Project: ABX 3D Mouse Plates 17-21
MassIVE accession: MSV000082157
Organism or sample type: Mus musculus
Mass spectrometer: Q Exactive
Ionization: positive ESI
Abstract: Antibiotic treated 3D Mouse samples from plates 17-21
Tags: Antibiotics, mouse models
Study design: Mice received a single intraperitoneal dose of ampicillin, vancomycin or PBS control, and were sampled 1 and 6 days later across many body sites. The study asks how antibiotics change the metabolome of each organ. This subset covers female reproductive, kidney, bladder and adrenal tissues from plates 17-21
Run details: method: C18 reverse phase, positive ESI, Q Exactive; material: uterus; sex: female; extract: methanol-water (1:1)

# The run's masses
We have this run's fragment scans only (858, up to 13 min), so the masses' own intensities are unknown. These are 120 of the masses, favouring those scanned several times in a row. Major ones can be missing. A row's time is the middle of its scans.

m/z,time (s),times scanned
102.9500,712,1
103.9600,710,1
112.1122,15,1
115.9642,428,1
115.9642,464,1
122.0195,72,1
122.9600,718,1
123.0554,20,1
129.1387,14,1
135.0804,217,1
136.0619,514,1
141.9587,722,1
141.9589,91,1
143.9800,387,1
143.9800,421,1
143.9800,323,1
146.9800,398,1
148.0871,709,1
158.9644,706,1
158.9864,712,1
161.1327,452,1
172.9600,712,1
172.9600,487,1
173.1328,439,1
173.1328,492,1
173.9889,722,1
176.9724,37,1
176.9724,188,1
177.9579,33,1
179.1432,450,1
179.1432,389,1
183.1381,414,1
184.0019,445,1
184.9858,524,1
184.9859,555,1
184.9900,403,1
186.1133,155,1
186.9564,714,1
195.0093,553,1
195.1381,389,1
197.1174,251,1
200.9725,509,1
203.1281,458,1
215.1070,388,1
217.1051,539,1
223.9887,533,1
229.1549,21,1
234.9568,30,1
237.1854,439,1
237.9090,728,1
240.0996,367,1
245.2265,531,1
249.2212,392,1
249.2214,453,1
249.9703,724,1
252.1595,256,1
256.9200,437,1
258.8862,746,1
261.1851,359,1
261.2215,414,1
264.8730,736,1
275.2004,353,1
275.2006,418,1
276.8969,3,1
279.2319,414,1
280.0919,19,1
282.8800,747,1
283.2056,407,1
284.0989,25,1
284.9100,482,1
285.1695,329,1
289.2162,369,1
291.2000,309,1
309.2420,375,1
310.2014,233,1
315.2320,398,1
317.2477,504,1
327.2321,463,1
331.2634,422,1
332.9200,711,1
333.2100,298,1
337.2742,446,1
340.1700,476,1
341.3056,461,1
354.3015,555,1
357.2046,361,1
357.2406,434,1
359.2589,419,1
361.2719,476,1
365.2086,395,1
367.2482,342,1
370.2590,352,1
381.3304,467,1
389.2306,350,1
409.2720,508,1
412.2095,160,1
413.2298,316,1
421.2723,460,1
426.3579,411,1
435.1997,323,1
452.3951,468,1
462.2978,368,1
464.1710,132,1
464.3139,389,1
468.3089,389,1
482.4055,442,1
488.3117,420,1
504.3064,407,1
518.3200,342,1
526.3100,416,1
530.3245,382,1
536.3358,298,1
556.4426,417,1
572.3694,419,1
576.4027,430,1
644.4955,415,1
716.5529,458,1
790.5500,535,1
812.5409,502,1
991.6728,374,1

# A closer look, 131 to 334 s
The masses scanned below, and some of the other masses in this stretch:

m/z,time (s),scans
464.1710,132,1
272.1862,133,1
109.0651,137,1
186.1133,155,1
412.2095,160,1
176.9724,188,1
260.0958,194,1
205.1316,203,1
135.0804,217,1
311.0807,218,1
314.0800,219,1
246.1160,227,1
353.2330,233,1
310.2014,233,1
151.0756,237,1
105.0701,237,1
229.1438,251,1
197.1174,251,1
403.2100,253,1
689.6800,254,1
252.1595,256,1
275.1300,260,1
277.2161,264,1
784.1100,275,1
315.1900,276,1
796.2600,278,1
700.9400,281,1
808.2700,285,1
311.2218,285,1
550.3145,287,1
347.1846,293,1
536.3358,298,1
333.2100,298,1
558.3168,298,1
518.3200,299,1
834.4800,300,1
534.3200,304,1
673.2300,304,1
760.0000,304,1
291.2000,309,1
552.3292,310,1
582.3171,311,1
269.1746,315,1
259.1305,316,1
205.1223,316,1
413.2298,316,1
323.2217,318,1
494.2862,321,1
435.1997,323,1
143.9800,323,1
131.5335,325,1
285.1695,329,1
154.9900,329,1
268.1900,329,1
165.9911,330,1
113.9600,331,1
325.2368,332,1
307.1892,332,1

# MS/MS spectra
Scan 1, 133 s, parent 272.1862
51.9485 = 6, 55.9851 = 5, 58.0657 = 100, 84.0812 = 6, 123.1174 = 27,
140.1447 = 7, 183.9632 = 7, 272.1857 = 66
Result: Ion C14H26NO4+, likely [M+H]+ of C14H25NO4; structure open.
Fragment ions: 272.1857 = precursor; 123.1174 = C9H15+; 84.0812 = C5H10N+; 58.0657 = C3H8N+
Candidates for C14H25NO4 [M+H]+, with the chance of each: COC(=O)CCC(=O)OC1CC(C)(C)NC(C)(C)C1 0.25; CC1(C)CC(OC(=O)CCCC(=O)O)CC(C)(C)N1 0.23; CC(CC(=O)OC1CC(C)(C)NC(C)(C)C1)C(=O)O 0.04; something else 0.48

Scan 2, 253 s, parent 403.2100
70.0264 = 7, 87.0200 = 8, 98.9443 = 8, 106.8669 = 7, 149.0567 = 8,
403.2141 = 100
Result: Best ion formula, uncertain: C23H31O6+. A better scan would help confirm this.

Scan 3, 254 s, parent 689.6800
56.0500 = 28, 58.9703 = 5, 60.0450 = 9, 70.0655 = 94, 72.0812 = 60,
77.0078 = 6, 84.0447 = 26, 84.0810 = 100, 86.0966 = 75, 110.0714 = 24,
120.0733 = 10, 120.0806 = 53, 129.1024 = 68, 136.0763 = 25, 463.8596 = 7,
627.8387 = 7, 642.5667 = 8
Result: Small ions: 136.0763 C8H10NO+, 129.1024 C6H13N2O+, 120.0806 C8H10N+, 110.0714 C5H8N3+, 86.0966 C5H12N+, 84.0810 C5H10N+, 84.0447 C4H6NO+, 72.0812 C4H10N+, 70.0655 C4H8N+, 60.0450 C2H6NO+, 56.0500 C3H6N+. No formula scored well. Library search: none.

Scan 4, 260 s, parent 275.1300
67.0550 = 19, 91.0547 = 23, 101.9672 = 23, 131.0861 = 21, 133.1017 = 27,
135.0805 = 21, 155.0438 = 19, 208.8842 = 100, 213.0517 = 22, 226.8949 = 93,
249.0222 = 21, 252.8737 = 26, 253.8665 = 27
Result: Small ions: 133.1017 C10H13+, 131.0861 C10H11+, 91.0547 C7H7+, 67.0550 C5H7+. No formula scored well. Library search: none.

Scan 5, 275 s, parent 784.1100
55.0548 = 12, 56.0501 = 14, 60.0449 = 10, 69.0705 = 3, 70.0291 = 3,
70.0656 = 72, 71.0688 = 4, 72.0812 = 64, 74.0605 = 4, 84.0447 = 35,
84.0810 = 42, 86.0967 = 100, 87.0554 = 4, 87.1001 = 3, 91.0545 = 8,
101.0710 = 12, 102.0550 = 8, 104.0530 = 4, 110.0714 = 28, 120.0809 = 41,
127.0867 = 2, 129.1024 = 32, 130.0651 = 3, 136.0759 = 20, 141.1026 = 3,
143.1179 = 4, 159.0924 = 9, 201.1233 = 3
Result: Small ions: 159.0924 C10H11N2+, 136.0759 C8H10NO+, 129.1024 C6H13N2O+, 120.0809 C8H10N+, 110.0714 C5H8N3+, 102.0550 C4H8NO2+, 101.0710 C4H9N2O+, 91.0545 C7H7+, 86.0967 C5H12N+, 84.0810 C5H10N+, 84.0447 C4H6NO+, 72.0812 C4H10N+, 70.0656 C4H8N+, 60.0449 C2H6NO+, 56.0501 C3H6N+, 55.0548 C4H7+. No formula scored well. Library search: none.

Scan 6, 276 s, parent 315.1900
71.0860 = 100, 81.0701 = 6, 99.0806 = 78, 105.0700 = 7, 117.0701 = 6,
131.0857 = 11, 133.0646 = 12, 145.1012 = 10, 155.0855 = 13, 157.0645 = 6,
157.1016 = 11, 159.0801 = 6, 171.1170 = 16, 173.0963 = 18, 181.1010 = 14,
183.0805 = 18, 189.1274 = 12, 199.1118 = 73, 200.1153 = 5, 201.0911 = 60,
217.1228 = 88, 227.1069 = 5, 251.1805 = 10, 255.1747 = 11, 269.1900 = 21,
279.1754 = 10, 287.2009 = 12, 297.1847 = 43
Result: Small ions: 171.1170 C13H15+, 157.1016 C12H13+, 155.0855 C12H11+, 145.1012 C11H13+, 131.0857 C10H11+, 117.0701 C9H9+, 105.0700 C8H9+, 99.0806 C6H11O+, 81.0701 C6H9+, 71.0860 C5H11+. No formula scored well. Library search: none.

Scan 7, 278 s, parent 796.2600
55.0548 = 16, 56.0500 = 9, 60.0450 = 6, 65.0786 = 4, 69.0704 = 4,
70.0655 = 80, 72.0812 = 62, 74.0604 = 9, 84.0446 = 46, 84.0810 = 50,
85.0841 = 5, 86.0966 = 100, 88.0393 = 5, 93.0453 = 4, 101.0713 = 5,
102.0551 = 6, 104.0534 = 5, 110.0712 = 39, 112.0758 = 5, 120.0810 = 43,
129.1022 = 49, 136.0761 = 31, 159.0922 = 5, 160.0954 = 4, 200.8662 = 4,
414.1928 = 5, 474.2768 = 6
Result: Small ions: 159.0922 C10H11N2+, 136.0761 C8H10NO+, 129.1022 C6H13N2O+, 120.0810 C8H10N+, 110.0712 C5H8N3+, 102.0551 C4H8NO2+, 86.0966 C5H12N+, 84.0810 C5H10N+, 84.0446 C4H6NO+, 74.0604 C3H8NO+, 72.0812 C4H10N+, 70.0655 C4H8N+, 60.0450 C2H6NO+, 56.0500 C3H6N+, 55.0548 C4H7+. No formula scored well. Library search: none.

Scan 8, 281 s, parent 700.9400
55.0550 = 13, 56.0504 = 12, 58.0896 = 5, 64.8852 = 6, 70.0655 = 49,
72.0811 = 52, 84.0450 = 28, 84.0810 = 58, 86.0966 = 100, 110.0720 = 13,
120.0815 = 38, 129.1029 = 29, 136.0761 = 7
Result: Small ions: 136.0761 C8H10NO+, 129.1029 C6H13N2O+, 120.0815 C8H10N+, 86.0966 C5H12N+, 84.0810 C5H10N+, 84.0450 C4H6NO+, 72.0811 C4H10N+, 70.0655 C4H8N+. No formula scored well. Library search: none.

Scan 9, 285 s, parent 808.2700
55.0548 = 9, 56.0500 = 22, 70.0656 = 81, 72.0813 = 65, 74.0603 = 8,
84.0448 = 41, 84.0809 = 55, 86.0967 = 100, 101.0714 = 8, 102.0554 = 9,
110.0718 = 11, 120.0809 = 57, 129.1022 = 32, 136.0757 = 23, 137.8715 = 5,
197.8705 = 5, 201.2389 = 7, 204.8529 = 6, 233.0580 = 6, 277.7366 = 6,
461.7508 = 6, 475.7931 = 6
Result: Small ions: 136.0757 C8H10NO+, 129.1022 C6H13N2O+, 120.0809 C8H10N+, 102.0554 C4H8NO2+, 101.0714 C4H9N2O+, 86.0967 C5H12N+, 84.0809 C5H10N+, 84.0448 C4H6NO+, 74.0603 C3H8NO+, 72.0813 C4H10N+, 70.0656 C4H8N+, 56.0500 C3H6N+, 55.0548 C4H7+. No formula scored well. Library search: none.

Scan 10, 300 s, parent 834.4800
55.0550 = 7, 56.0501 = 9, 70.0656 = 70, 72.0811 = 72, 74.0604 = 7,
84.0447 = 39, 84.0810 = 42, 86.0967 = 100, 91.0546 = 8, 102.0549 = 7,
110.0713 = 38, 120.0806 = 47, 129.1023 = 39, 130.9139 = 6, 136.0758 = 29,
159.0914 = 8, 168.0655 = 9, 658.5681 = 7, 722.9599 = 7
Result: Small ions: 168.0655 C8H10NO3+, 159.0914 C10H11N2+, 136.0758 C8H10NO+, 129.1023 C6H13N2O+, 120.0806 C8H10N+, 110.0713 C5H8N3+, 102.0549 C4H8NO2+, 91.0546 C7H7+, 86.0967 C5H12N+, 84.0810 C5H10N+, 84.0447 C4H6NO+, 74.0604 C3H8NO+, 72.0811 C4H10N+, 70.0656 C4H8N+, 56.0501 C3H6N+, 55.0550 C4H7+. No formula scored well. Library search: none.

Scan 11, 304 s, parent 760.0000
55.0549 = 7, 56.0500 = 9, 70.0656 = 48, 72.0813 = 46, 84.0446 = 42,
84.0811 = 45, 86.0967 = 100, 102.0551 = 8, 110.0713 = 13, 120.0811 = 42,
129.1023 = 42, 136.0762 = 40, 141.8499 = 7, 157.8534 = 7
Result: Small ions: 136.0762 C8H10NO+, 129.1023 C6H13N2O+, 120.0811 C8H10N+, 110.0713 C5H8N3+, 102.0551 C4H8NO2+, 86.0967 C5H12N+, 84.0811 C5H10N+, 84.0446 C4H6NO+, 72.0813 C4H10N+, 70.0656 C4H8N+, 56.0500 C3H6N+, 55.0549 C4H7+. No formula scored well. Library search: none.

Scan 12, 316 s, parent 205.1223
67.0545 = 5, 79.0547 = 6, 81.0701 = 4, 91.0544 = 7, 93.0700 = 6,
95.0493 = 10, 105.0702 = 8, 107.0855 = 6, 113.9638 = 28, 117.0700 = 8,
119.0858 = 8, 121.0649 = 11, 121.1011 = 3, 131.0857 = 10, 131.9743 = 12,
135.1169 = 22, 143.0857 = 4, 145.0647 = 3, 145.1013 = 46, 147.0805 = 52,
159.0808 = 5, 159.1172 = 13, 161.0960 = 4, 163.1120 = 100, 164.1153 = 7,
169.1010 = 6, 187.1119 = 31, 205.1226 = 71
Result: Composition C13H17O2+; not identified further.
Fragment ions: 205.1226 = precursor; 187.1119 = C13H15O+ loss of H2O; 169.1010 = C13H13+ loss of 2 H2O; 163.1120 = C11H15O+ loss of C2H2O; 161.0960 = C11H13O+ loss of C2H4O; 159.1172 = C12H15+ loss of CH2O2; 159.0808 = C11H11O+ loss of C2H6O; 147.0805 = C10H11O+ loss of C3H6O; 145.1013 = C11H13+ loss of C2H4O2; 143.0857 = C11H11+ loss of C2H6O2; 135.1169 = C10H15+ loss of C3H2O2; 131.0857 = C10H11+ loss of C3H6O2; 121.0649 = C8H9O+ loss of C5H8O; 119.0858 = C9H11+ loss of C4H6O2; 117.0700 = C9H9+ loss of C4H8O2; 107.0855 = C8H11+ loss of C5H6O2; 105.0702 = C8H9+; 95.0493 = C6H7O+; 93.0700 = C7H9+; 91.0544 = C7H7+; 79.0547 = C6H7+; 67.0545 = C5H7+

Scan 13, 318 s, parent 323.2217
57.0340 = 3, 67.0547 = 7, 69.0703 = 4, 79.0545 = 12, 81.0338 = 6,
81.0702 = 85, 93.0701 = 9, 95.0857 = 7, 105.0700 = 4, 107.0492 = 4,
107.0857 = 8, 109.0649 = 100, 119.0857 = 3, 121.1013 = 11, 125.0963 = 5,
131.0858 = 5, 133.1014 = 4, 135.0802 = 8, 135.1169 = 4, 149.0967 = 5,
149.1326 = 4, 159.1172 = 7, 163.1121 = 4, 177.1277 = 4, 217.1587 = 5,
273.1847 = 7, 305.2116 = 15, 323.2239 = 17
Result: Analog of Oxandrolone (CC12COC(=O)CC1CCC1C2CCC2(C)C1CCC2(C)O); mass difference +15.9949, +O. Formula C19H30O4, [M+H]+. The link is tentative.
Fragment ions: 323.2239 = precursor; 305.2116 = C19H29O3+ loss of H2O; 217.1587 = C15H21O+; 163.1121 = C11H15O+; 159.1172 = C12H15+; 149.1326 = C11H17+; 149.0967 = C10H13O+; 135.1169 = C10H15+; 135.0802 = C9H11O+; 133.1014 = C10H13+; 131.0858 = C10H11+; 125.0963 = C8H13O+; 121.1013 = C9H13+; 119.0857 = C9H11+; 109.0649 = C7H9O+; 107.0857 = C8H11+; 107.0492 = C7H7O+; 105.0700 = C8H9+; 95.0857 = C7H11+; 93.0701 = C7H9+; 81.0702 = C6H9+; 81.0338 = C5H5O+; 79.0545 = C6H7+; 69.0703 = C5H9+; 67.0547 = C5H7+; 57.0340 = C3H5O+

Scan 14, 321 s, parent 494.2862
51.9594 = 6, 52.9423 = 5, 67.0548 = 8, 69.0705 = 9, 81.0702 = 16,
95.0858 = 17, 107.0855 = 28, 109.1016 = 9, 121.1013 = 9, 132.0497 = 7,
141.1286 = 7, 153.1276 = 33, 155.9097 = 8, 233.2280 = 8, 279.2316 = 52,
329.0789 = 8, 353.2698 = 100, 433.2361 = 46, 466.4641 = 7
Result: Composition C23H45NO8P+; not identified further. Likely class: Glycerophospholipids.
Fragment ions: 433.2361 = C21H38O7P+ loss of C2H7NO; 353.2698 = C21H37O4+; 279.2316 = C18H31O2+; 153.1276 = C10H17O+; 121.1013 = C9H13+; 109.1016 = C8H13+; 107.0855 = C8H11+; 95.0858 = C7H11+; 81.0702 = C6H9+; 69.0705 = C5H9+; 67.0548 = C5H7+

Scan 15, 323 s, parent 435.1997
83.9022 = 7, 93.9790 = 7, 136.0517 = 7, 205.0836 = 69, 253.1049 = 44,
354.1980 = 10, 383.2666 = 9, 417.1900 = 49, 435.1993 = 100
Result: Best ion formula, uncertain: C21H32NaO8+.
Fragment ions: 435.1993 = precursor; 417.1900 = C21H30NaO7+ loss of H2O; 253.1049 = C11H18NaO5+; 205.0836 = C10H14NaO3+; 136.0517 = C8H8O2+•

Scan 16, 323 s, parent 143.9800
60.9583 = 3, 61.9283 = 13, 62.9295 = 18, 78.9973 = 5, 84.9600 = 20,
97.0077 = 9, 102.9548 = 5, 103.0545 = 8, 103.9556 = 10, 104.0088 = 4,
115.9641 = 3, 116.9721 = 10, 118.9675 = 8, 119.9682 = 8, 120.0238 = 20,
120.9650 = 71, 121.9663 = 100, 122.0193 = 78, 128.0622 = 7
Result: Likely inorganic or metal-containing ion.

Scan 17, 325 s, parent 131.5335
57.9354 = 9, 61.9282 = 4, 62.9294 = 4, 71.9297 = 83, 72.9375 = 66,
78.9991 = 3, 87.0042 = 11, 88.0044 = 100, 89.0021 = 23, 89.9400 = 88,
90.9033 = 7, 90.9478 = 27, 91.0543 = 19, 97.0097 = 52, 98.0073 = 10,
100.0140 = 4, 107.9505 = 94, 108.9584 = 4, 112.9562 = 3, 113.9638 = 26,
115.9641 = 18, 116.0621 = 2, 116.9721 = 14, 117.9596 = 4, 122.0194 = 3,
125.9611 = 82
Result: Likely inorganic or metal-containing ion.

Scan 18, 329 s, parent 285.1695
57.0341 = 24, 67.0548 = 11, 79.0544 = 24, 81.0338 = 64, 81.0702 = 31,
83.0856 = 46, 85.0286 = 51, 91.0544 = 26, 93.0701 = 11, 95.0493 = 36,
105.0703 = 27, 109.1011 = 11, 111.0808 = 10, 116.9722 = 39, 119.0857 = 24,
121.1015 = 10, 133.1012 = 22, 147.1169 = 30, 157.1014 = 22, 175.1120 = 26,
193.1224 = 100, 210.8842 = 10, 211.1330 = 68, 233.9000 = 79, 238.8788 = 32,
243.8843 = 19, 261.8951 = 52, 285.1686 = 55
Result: Ion C15H25O5+, likely [M+H]+ of C15H24O5; structure open.
Fragment ions: 285.1686 = precursor; 211.1330 = C12H19O3+ loss of C3H6O2; 193.1224 = C12H17O2+ loss of C3H8O3; 175.1120 = C12H15O+; 157.1014 = C12H13+; 147.1169 = C11H15+; 133.1012 = C10H13+; 121.1015 = C9H13+; 119.0857 = C9H11+; 111.0808 = C7H11O+; 109.1011 = C8H13+; 105.0703 = C8H9+; 95.0493 = C6H7O+; 93.0701 = C7H9+; 91.0544 = C7H7+; 85.0286 = C4H5O2+; 83.0856 = C6H11+; 81.0702 = C6H9+; 81.0338 = C5H5O+; 79.0544 = C6H7+; 67.0548 = C5H7+; 57.0341 = C3H5O+
Candidates for C15H24O5 [M+H]+, with the chance of each: O=C(CCCCCCCc1ccco1)OCC(O)CO (in silico) 0.11; CCC=CCC1C(=O)CCC1CC(=O)OCC(O)CO 0.10; something else 0.79

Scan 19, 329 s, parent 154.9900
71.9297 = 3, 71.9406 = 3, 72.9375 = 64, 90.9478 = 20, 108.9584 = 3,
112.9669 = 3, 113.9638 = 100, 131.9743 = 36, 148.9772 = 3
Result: Likely inorganic or metal-containing ion.

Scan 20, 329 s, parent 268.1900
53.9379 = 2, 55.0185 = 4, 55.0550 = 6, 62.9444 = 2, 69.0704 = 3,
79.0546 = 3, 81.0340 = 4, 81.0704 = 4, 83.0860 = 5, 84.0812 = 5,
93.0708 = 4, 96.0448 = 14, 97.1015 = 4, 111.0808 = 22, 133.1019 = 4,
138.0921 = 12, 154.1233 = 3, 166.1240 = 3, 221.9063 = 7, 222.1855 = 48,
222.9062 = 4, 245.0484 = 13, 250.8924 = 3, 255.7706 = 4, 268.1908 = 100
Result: Ion C15H26NO3+, likely [M+H]+ of C15H25NO3; structure open. Likely class: Carboxylic acids and derivatives.
Fragment ions: 268.1908 = precursor; 222.1855 = C14H24NO+ loss of CH2O2; 154.1233 = C9H16NO+; 138.0921 = C8H12NO+; 133.1019 = C10H13+; 111.0808 = C7H11O+; 97.1015 = C7H13+; 96.0448 = C5H6NO+; 93.0708 = C7H9+; 84.0812 = C5H10N+; 83.0860 = C6H11+; 81.0704 = C6H9+; 81.0340 = C5H5O+; 79.0546 = C6H7+; 69.0704 = C5H9+; 55.0550 = C4H7+; 55.0185 = C3H3O+

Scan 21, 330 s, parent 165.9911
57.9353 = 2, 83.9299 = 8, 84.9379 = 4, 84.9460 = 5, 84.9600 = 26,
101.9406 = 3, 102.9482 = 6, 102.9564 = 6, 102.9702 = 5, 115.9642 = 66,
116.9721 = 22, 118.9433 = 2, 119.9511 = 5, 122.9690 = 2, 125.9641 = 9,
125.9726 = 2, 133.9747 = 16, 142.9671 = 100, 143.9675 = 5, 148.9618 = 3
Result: Likely inorganic or metal-containing ion.

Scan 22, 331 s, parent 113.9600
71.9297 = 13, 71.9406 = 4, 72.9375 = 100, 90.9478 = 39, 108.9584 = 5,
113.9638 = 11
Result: Likely inorganic or metal-containing ion.

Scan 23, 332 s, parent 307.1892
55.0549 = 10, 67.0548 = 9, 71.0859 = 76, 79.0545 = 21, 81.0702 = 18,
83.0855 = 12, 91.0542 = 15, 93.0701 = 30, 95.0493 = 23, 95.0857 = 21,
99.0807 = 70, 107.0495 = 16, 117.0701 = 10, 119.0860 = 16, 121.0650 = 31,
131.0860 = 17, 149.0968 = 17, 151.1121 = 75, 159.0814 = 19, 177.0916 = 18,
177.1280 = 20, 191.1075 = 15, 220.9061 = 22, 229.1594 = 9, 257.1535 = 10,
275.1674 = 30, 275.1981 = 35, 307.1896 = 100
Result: Best ion formula, uncertain: C18H27O4+. Another ion of the same compound would help confirm this.
Fragment ions: 307.1896 = precursor; 257.1535 = C17H21O2+; 229.1594 = C16H21O+ loss of C2H6O3; 191.1075 = C12H15O2+; 177.1280 = C12H17O+; 177.0916 = C11H13O2+; 159.0814 = C11H11O+; 151.1121 = C10H15O+; 149.0968 = C10H13O+; 131.0860 = C10H11+; 121.0650 = C8H9O+; 119.0860 = C9H11+; 117.0701 = C9H9+; 107.0495 = C7H7O+; 99.0807 = C6H11O+; 95.0857 = C7H11+; 95.0493 = C6H7O+; 93.0701 = C7H9+; 91.0542 = C7H7+; 83.0855 = C6H11+; 81.0702 = C6H9+; 79.0545 = C6H7+; 71.0859 = C5H11+; 67.0548 = C5H7+; 55.0549 = C4H7+

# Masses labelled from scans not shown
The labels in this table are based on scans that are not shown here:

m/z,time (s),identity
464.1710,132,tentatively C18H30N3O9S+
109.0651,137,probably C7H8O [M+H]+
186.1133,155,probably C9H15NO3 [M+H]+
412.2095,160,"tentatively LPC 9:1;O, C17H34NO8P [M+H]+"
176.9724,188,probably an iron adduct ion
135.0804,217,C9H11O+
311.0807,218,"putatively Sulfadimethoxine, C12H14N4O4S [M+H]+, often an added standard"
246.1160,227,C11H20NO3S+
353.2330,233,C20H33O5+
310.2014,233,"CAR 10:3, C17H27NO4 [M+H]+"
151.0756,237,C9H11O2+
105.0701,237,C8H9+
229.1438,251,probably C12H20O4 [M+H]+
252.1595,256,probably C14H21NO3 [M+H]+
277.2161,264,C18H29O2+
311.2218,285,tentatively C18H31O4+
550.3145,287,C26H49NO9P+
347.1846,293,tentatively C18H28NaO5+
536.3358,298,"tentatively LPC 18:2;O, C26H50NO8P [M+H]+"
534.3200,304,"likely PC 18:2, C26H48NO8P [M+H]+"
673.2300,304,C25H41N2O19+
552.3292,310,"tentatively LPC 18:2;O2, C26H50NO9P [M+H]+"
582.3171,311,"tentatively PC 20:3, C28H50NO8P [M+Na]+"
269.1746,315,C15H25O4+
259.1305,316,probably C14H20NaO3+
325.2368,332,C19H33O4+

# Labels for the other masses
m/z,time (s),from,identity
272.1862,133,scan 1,probably C14H25NO4 [M+H]+
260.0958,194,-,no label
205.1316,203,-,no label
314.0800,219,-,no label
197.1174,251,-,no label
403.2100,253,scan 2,tentatively C23H31O6+
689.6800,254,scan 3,no label
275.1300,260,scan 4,no label
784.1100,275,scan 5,no label
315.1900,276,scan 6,no label
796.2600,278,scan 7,no label
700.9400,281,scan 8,no label
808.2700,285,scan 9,no label
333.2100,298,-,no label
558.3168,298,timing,probably [M+Na]+ of the molecule that gives 536.3358 (tentatively LPC 18:2;O)
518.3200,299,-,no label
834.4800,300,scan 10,no label
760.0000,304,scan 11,no label
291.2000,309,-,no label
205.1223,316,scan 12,C13H17O2+
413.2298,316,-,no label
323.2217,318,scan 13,probably C19H30O4 [M+H]+
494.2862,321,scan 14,C23H45NO8P+
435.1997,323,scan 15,tentatively C21H32NaO8+
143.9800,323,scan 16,probably an inorganic or metal-containing ion
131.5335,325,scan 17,probably an inorganic or metal-containing ion
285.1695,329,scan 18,probably C15H24O5 [M+H]+
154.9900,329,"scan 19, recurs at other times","probably an inorganic or metal-containing ion (perhaps background, or a peak's tail)"
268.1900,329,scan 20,probably C15H25NO3 [M+H]+
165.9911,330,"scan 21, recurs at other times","probably an inorganic or metal-containing ion (perhaps background, or a peak's tail)"
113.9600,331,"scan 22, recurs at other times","probably an inorganic or metal-containing ion (perhaps background, or a peak's tail)"
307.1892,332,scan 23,tentatively C18H27O4+

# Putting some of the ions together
- At 298 s, 2 masses probably come from one molecule, tentatively LPC 18:2;O (C26H50NO8P): 536.3358 [M+H]+ and 558.3168 [M+Na]+.